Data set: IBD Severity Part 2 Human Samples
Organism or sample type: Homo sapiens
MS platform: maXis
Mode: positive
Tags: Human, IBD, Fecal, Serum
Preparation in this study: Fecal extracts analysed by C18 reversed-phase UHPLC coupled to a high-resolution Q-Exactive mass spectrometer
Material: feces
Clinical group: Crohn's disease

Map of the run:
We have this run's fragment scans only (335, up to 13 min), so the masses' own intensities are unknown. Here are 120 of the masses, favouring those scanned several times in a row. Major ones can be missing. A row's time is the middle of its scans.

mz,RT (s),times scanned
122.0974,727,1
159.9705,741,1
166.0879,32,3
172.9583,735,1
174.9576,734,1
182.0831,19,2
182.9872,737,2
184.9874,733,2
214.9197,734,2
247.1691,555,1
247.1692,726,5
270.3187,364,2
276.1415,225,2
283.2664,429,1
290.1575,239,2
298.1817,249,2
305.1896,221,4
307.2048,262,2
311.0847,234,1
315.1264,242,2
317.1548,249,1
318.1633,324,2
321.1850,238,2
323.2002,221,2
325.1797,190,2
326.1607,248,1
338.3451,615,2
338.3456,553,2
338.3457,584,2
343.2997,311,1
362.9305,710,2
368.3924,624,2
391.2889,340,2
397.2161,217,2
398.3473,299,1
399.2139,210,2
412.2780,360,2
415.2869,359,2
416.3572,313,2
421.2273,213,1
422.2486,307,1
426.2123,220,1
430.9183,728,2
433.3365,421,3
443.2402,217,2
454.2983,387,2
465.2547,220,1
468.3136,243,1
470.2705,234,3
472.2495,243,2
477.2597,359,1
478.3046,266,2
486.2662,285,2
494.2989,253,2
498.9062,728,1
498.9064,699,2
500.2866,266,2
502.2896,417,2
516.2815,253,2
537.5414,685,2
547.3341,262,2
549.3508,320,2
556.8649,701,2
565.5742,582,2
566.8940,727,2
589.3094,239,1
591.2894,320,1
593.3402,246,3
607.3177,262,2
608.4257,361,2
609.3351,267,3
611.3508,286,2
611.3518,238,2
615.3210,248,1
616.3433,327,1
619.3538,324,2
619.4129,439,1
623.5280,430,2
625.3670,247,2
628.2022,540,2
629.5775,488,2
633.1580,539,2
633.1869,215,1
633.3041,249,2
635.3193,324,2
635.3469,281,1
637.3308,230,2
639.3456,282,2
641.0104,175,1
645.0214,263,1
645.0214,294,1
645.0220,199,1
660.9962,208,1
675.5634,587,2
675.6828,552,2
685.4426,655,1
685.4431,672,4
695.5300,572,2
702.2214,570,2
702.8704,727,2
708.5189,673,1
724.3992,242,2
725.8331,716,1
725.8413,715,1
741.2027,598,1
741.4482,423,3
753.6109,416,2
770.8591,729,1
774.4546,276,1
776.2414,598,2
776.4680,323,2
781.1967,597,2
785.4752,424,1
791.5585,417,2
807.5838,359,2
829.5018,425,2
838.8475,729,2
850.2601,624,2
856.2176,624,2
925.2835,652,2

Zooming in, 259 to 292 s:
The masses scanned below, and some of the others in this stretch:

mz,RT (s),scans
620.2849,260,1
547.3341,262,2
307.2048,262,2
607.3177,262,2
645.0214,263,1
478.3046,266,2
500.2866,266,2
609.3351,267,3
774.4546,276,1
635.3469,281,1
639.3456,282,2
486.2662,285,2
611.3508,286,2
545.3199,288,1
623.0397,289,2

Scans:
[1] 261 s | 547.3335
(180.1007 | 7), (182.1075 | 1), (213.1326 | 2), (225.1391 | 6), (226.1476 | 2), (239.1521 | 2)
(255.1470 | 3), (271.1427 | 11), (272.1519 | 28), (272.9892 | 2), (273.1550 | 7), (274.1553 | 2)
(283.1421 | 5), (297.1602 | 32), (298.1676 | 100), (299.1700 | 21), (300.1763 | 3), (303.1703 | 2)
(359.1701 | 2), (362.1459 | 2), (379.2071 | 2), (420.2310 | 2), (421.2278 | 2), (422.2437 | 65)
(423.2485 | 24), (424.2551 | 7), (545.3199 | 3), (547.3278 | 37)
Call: Tentative composition C32H43N4O4+. A better scan would help confirm this. Confidence 0.74.
Peak formulas, by exact mass:
- 547.3278: C32H43N4O4+ (precursor)
- 424.2551: C25H34N3O3+ (C7H9NO lost)
- 283.1421: C17H19N2O2+
- 271.1427: C16H19N2O2+
- 225.1391: C15H17N2+
- 180.1007: C10H14NO2+

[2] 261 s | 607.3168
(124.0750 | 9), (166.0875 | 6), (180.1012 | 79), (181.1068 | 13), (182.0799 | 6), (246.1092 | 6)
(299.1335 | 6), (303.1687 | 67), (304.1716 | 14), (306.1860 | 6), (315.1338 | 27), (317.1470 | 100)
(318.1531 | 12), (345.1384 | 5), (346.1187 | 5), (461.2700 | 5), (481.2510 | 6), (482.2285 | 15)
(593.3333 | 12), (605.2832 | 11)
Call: C33H43N4O7+; most likely C33H42N4O7 as [M+H]+. No structure assigned. Confidence 0.84. Class: Tetrapyrroles and derivatives.
Peak formulas, by exact mass:
- 346.1187: C20H16N3O3+
- 345.1384: C13H21N4O7+
- 303.1687: C17H23N2O3+
- 299.1335: C12H19N4O5+
- 182.0799: C9H12NO3+
- 180.1012: C10H14NO2+
- 124.0750: C7H10NO+

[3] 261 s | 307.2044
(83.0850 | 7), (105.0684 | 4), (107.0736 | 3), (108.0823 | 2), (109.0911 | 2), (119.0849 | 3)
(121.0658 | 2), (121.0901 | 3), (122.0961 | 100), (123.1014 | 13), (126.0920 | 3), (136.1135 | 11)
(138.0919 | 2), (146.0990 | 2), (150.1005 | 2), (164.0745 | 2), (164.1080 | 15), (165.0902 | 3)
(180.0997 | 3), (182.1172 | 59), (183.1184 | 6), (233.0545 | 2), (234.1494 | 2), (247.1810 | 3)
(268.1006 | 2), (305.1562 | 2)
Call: Tentative composition C17H27N2O3+. Confidence 0.51.
Peak formulas, by exact mass:
- 182.1172: C10H16NO2+ (C7H11NO lost)
- 164.1080: C10H14NO+ (C7H13NO2 lost)
- 122.0961: C8H12N+ (C9H15NO3 lost)
- 83.0850: C6H11+

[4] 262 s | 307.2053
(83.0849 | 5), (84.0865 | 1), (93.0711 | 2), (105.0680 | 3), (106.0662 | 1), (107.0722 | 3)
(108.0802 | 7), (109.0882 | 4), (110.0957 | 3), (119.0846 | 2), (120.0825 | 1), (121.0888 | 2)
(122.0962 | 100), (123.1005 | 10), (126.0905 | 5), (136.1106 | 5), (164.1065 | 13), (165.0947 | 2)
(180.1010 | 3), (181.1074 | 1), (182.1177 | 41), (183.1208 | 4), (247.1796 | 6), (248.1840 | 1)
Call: Tentative composition C17H27N2O3+. Confidence 0.51.
Peak formulas, by exact mass:
- 247.1796: C15H23N2O+ (C2H4O2 lost)
- 182.1177: C10H16NO2+ (C7H11NO lost)
- 164.1065: C10H14NO+ (C7H13NO2 lost)
- 136.1106: C9H14N+ (C8H13NO3 lost)
- 126.0905: C7H12NO+ (C10H15NO2 lost)
- 122.0962: C8H12N+ (C9H15NO3 lost)
- 108.0802: C7H10N+ (C10H17NO3 lost)
- 83.0849: C6H11+

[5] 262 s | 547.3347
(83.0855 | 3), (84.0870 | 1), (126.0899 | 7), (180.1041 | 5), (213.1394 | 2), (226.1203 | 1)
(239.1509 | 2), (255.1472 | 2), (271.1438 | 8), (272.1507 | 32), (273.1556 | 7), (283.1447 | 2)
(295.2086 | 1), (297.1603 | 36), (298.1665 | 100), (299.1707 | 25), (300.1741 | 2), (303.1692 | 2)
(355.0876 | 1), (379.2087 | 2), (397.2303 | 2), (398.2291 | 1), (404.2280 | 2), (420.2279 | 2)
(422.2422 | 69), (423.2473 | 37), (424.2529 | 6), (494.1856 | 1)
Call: Tentative composition C32H43N4O4+. A better scan would help confirm this. Confidence 0.69.
Peak formulas, by exact mass:
- 423.2473: C27H35O4+ (C5H8N4 lost)
- 126.0899: C7H12NO+

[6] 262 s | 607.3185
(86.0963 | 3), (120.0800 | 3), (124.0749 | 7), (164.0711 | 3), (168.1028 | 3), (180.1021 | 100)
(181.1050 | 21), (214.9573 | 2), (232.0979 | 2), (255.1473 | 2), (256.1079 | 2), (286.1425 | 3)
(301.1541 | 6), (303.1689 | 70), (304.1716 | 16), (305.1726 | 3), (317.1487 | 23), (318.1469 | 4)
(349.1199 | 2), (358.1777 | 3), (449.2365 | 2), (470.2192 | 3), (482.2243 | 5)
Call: C33H43N4O7+; most likely C33H42N4O7 as [M+H]+. No structure assigned. Confidence 0.88. Class: Tetrapyrroles and derivatives.
Peak formulas, by exact mass:
- 303.1689: C17H23N2O3+
- 180.1021: C10H14NO2+
- 124.0749: C7H10NO+

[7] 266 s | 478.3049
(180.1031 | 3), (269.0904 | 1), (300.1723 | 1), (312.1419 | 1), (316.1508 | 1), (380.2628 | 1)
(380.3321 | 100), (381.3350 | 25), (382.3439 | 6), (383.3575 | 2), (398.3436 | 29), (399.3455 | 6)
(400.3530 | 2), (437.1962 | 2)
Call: Tentative composition C27H44NO4S+. Confidence 0.63. Class: Steroids and steroid derivatives.
Peak formulas, by exact mass:
- 398.3436: C27H44NO+ (SO3 lost)
- 382.3439: C27H44N+ (O4S lost)
- 380.3321: C27H42N+ (H2O4S lost)

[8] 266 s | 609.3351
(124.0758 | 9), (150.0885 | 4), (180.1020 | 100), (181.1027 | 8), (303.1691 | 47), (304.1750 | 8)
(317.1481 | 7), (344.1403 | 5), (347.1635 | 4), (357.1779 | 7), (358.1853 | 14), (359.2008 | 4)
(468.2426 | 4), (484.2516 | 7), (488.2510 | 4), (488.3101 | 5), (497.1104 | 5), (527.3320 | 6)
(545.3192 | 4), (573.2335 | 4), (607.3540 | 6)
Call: Tentative composition C33H45N4O7+. A better scan would help confirm this. Confidence 0.54.
Peak formulas, by exact mass:
- 484.2516: C30H34N3O3+
- 468.2426: C26H34N3O5+ (C7H11NO2 lost)
- 347.1635: C23H23O3+
- 303.1691: C17H23N2O3+
- 180.1020: C10H14NO2+
- 124.0758: C7H10NO+

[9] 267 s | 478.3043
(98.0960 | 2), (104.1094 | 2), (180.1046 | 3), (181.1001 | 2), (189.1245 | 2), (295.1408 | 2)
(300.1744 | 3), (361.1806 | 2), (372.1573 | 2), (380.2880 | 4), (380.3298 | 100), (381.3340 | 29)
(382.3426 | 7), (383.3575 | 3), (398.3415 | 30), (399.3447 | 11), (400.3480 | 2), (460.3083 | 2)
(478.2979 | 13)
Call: Tentative composition C27H44NO4S+. Confidence 0.63. Class: Steroids and steroid derivatives.
Peak formulas, by exact mass:
- 478.2979: C27H44NO4S+ (precursor)
- 398.3415: C27H44NO+ (SO3 lost)
- 382.3426: C27H44N+ (O4S lost)
- 380.3298: C27H42N+ (H2O4S lost)

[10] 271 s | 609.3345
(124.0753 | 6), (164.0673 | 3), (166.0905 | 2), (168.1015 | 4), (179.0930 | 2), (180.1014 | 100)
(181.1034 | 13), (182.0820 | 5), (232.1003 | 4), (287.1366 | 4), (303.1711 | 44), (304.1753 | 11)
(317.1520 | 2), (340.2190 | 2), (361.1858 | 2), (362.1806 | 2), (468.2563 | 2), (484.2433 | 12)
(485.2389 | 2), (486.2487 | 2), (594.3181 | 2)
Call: C33H45N4O7+; most likely C33H44N4O7 as [M+H]+. No structure assigned. Confidence 0.86. Class: Tetrapyrroles and derivatives.
Peak formulas, by exact mass:
- 182.0820: C9H12NO3+
- 180.1014: C10H14NO2+
- 168.1015: C9H14NO2+
- 124.0753: C7H10NO+

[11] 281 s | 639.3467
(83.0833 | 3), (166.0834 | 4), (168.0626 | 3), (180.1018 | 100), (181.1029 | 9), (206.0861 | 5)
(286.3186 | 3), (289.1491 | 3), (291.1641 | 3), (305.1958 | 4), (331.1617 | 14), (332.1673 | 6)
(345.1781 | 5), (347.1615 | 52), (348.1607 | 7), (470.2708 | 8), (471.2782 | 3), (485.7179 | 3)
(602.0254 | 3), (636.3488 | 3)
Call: Tentative composition C34H47N4O8+. A better scan would help confirm this. Confidence 0.73.
Peak formulas, by exact mass:
- 180.1018: C10H14NO2+

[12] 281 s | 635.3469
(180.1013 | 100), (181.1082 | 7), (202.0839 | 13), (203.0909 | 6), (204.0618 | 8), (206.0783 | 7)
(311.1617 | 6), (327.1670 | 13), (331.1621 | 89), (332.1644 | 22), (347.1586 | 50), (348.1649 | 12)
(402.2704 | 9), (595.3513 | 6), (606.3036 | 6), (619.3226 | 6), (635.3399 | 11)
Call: Tentative composition C33H48N4NaO7+. Another ion of the same compound would help confirm this. Confidence 0.53.
Peak formulas, by exact mass:
- 635.3399: C33H48N4NaO7+ (precursor)
- 595.3513: C33H47N4O6+ (HNaO lost)
- 180.1013: C10H14NO2+

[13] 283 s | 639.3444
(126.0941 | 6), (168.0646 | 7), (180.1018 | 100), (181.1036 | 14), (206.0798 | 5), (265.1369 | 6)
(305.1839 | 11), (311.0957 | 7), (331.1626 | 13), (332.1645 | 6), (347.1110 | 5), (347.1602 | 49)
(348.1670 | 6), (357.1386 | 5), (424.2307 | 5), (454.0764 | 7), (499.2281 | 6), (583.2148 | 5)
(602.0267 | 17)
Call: Tentative composition C34H47N4O8+. A better scan would help confirm this. Confidence 0.73.
Peak formulas, by exact mass:
- 499.2281: C28H35O8+ (C6H12N4 lost)
- 424.2307: C22H34NO7+
- 311.0957: C12H15N4O6+
- 265.1369: C10H21N2O6+
- 206.0798: C11H12NO3+
- 180.1018: C10H14NO2+
- 168.0646: C8H10NO3+

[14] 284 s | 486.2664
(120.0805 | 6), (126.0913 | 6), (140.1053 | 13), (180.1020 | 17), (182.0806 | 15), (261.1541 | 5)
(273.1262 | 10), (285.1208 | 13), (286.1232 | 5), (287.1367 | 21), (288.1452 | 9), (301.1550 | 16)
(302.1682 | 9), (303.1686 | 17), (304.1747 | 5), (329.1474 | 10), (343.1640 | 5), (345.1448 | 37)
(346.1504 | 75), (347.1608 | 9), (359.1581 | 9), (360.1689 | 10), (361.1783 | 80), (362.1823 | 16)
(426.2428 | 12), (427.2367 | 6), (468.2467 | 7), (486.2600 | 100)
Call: C26H36N3O6+; most likely C26H35N3O6 as [M+H]+. No structure assigned. Confidence 0.75.
Peak formulas, by exact mass:
- 486.2600: C26H36N3O6+ (precursor)
- 468.2467: C26H34N3O5+ (H2O lost)
- 361.1783: C24H25O3+
- 329.1474: C18H21N2O4+ (C8H15NO2 lost)
- 303.1686: C17H23N2O3+ (C9H13NO3 lost)
- 302.1682: C13H24N3O5+ (C13H12O lost)
- 301.1550: C17H21N2O3+ (C9H15NO3 lost)
- 287.1367: C16H19N2O3+ (C10H17NO3 lost)
- 285.1208: C16H17N2O3+
- 182.0806: C9H12NO3+
- 180.1020: C10H14NO2+
- 140.1053: C8H14NO+
- 126.0913: C7H12NO+
- 120.0805: C8H10N+

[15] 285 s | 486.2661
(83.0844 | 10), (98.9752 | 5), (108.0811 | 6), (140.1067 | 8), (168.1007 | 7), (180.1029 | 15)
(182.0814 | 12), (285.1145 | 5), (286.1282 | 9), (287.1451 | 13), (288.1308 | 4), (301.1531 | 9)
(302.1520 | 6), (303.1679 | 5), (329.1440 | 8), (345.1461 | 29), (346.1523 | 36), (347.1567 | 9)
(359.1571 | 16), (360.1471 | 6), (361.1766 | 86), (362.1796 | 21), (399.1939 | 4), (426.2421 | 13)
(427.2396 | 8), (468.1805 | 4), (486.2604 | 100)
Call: C26H36N3O6+; most likely C26H35N3O6 as [M+H]+. No structure assigned. Confidence 0.74.
Peak formulas, by exact mass:
- 486.2604: C26H36N3O6+ (precursor)
- 359.1571: C19H23N2O5+ (C7H13NO lost)
- 329.1440: C18H21N2O4+ (C8H15NO2 lost)
- 303.1679: C17H23N2O3+ (C9H13NO3 lost)
- 301.1531: C17H21N2O3+ (C9H15NO3 lost)
- 288.1308: C15H18N3O3+ (C11H18O3 lost)
- 287.1451: C14H23O6+ (C12H13N3 lost)
- 286.1282: C13H20NO6+
- 182.0814: C9H12NO3+
- 180.1029: C10H14NO2+
- 168.1007: C9H14NO2+
- 140.1067: C8H14NO+
- 108.0811: C7H10N+
- 83.0844: C6H11+

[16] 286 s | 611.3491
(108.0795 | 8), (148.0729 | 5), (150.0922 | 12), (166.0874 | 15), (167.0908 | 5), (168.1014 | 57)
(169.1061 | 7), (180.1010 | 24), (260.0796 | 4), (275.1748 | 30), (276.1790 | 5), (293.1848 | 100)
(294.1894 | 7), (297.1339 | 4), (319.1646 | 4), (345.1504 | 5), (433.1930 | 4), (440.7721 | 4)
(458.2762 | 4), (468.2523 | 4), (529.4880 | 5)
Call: C33H47N4O7+; most likely C33H46N4O7 as [M+H]+. No structure assigned. Confidence 0.82. Class: Tetrapyrroles and derivatives.
Peak formulas, by exact mass:
- 293.1848: C16H25N2O3+
- 180.1010: C10H14NO2+
- 168.1014: C9H14NO2+
- 150.0922: C9H12NO+
- 108.0795: C7H10N+

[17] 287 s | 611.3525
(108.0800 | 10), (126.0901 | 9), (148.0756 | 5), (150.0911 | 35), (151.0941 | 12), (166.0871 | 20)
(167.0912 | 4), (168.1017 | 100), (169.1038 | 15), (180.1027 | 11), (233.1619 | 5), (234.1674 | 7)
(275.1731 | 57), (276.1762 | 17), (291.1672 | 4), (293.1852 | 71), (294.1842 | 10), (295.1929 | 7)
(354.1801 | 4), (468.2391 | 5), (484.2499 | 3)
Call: C33H47N4O7+; most likely C33H46N4O7 as [M+H]+. No structure assigned. Confidence 0.84. Class: Tetrapyrroles and derivatives.
Peak formulas, by exact mass:
- 468.2391: C27H34NO6+ (C6H13N3O lost)
- 294.1842: C20H24NO+
- 234.1674: C11H24NO4+
- 180.1027: C10H14NO2+
- 168.1017: C9H14NO2+
- 166.0871: C9H12NO2+
- 150.0911: C9H12NO+
- 148.0756: C9H10NO+
- 126.0901: C7H12NO+
- 108.0800: C7H10N+

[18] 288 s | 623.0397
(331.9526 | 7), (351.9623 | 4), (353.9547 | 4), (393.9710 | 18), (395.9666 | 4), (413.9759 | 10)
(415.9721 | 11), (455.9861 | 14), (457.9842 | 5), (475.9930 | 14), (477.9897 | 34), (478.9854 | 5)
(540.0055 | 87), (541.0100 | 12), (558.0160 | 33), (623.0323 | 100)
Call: Likely inorganic or metal-containing ion. A better scan would help confirm this. Confidence 0.72.

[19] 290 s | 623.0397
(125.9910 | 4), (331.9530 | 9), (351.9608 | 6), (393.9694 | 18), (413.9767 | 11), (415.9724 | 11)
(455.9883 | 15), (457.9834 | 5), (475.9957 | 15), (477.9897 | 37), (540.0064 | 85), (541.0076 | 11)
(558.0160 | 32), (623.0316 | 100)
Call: Likely inorganic or metal-containing ion. A better scan would help confirm this. Confidence 0.74.

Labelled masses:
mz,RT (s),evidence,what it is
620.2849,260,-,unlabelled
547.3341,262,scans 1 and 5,tentatively C32H43N4O4+
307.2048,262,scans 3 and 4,tentatively C17H27N2O3+
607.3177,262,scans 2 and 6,probably C33H42N4O7 [M+H]+
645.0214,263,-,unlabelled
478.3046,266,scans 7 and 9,tentatively C27H44NO4S+
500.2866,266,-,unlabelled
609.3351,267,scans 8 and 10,probably C33H44N4O7 [M+H]+
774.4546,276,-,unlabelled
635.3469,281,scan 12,tentatively C33H48N4NaO7+
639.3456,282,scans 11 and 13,tentatively C34H47N4O8+
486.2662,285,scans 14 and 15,probably C26H35N3O6 [M+H]+
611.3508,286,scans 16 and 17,probably C33H46N4O7 [M+H]+
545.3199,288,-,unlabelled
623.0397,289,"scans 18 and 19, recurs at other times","probably an inorganic or metal-containing ion (perhaps background, or a peak's tail)"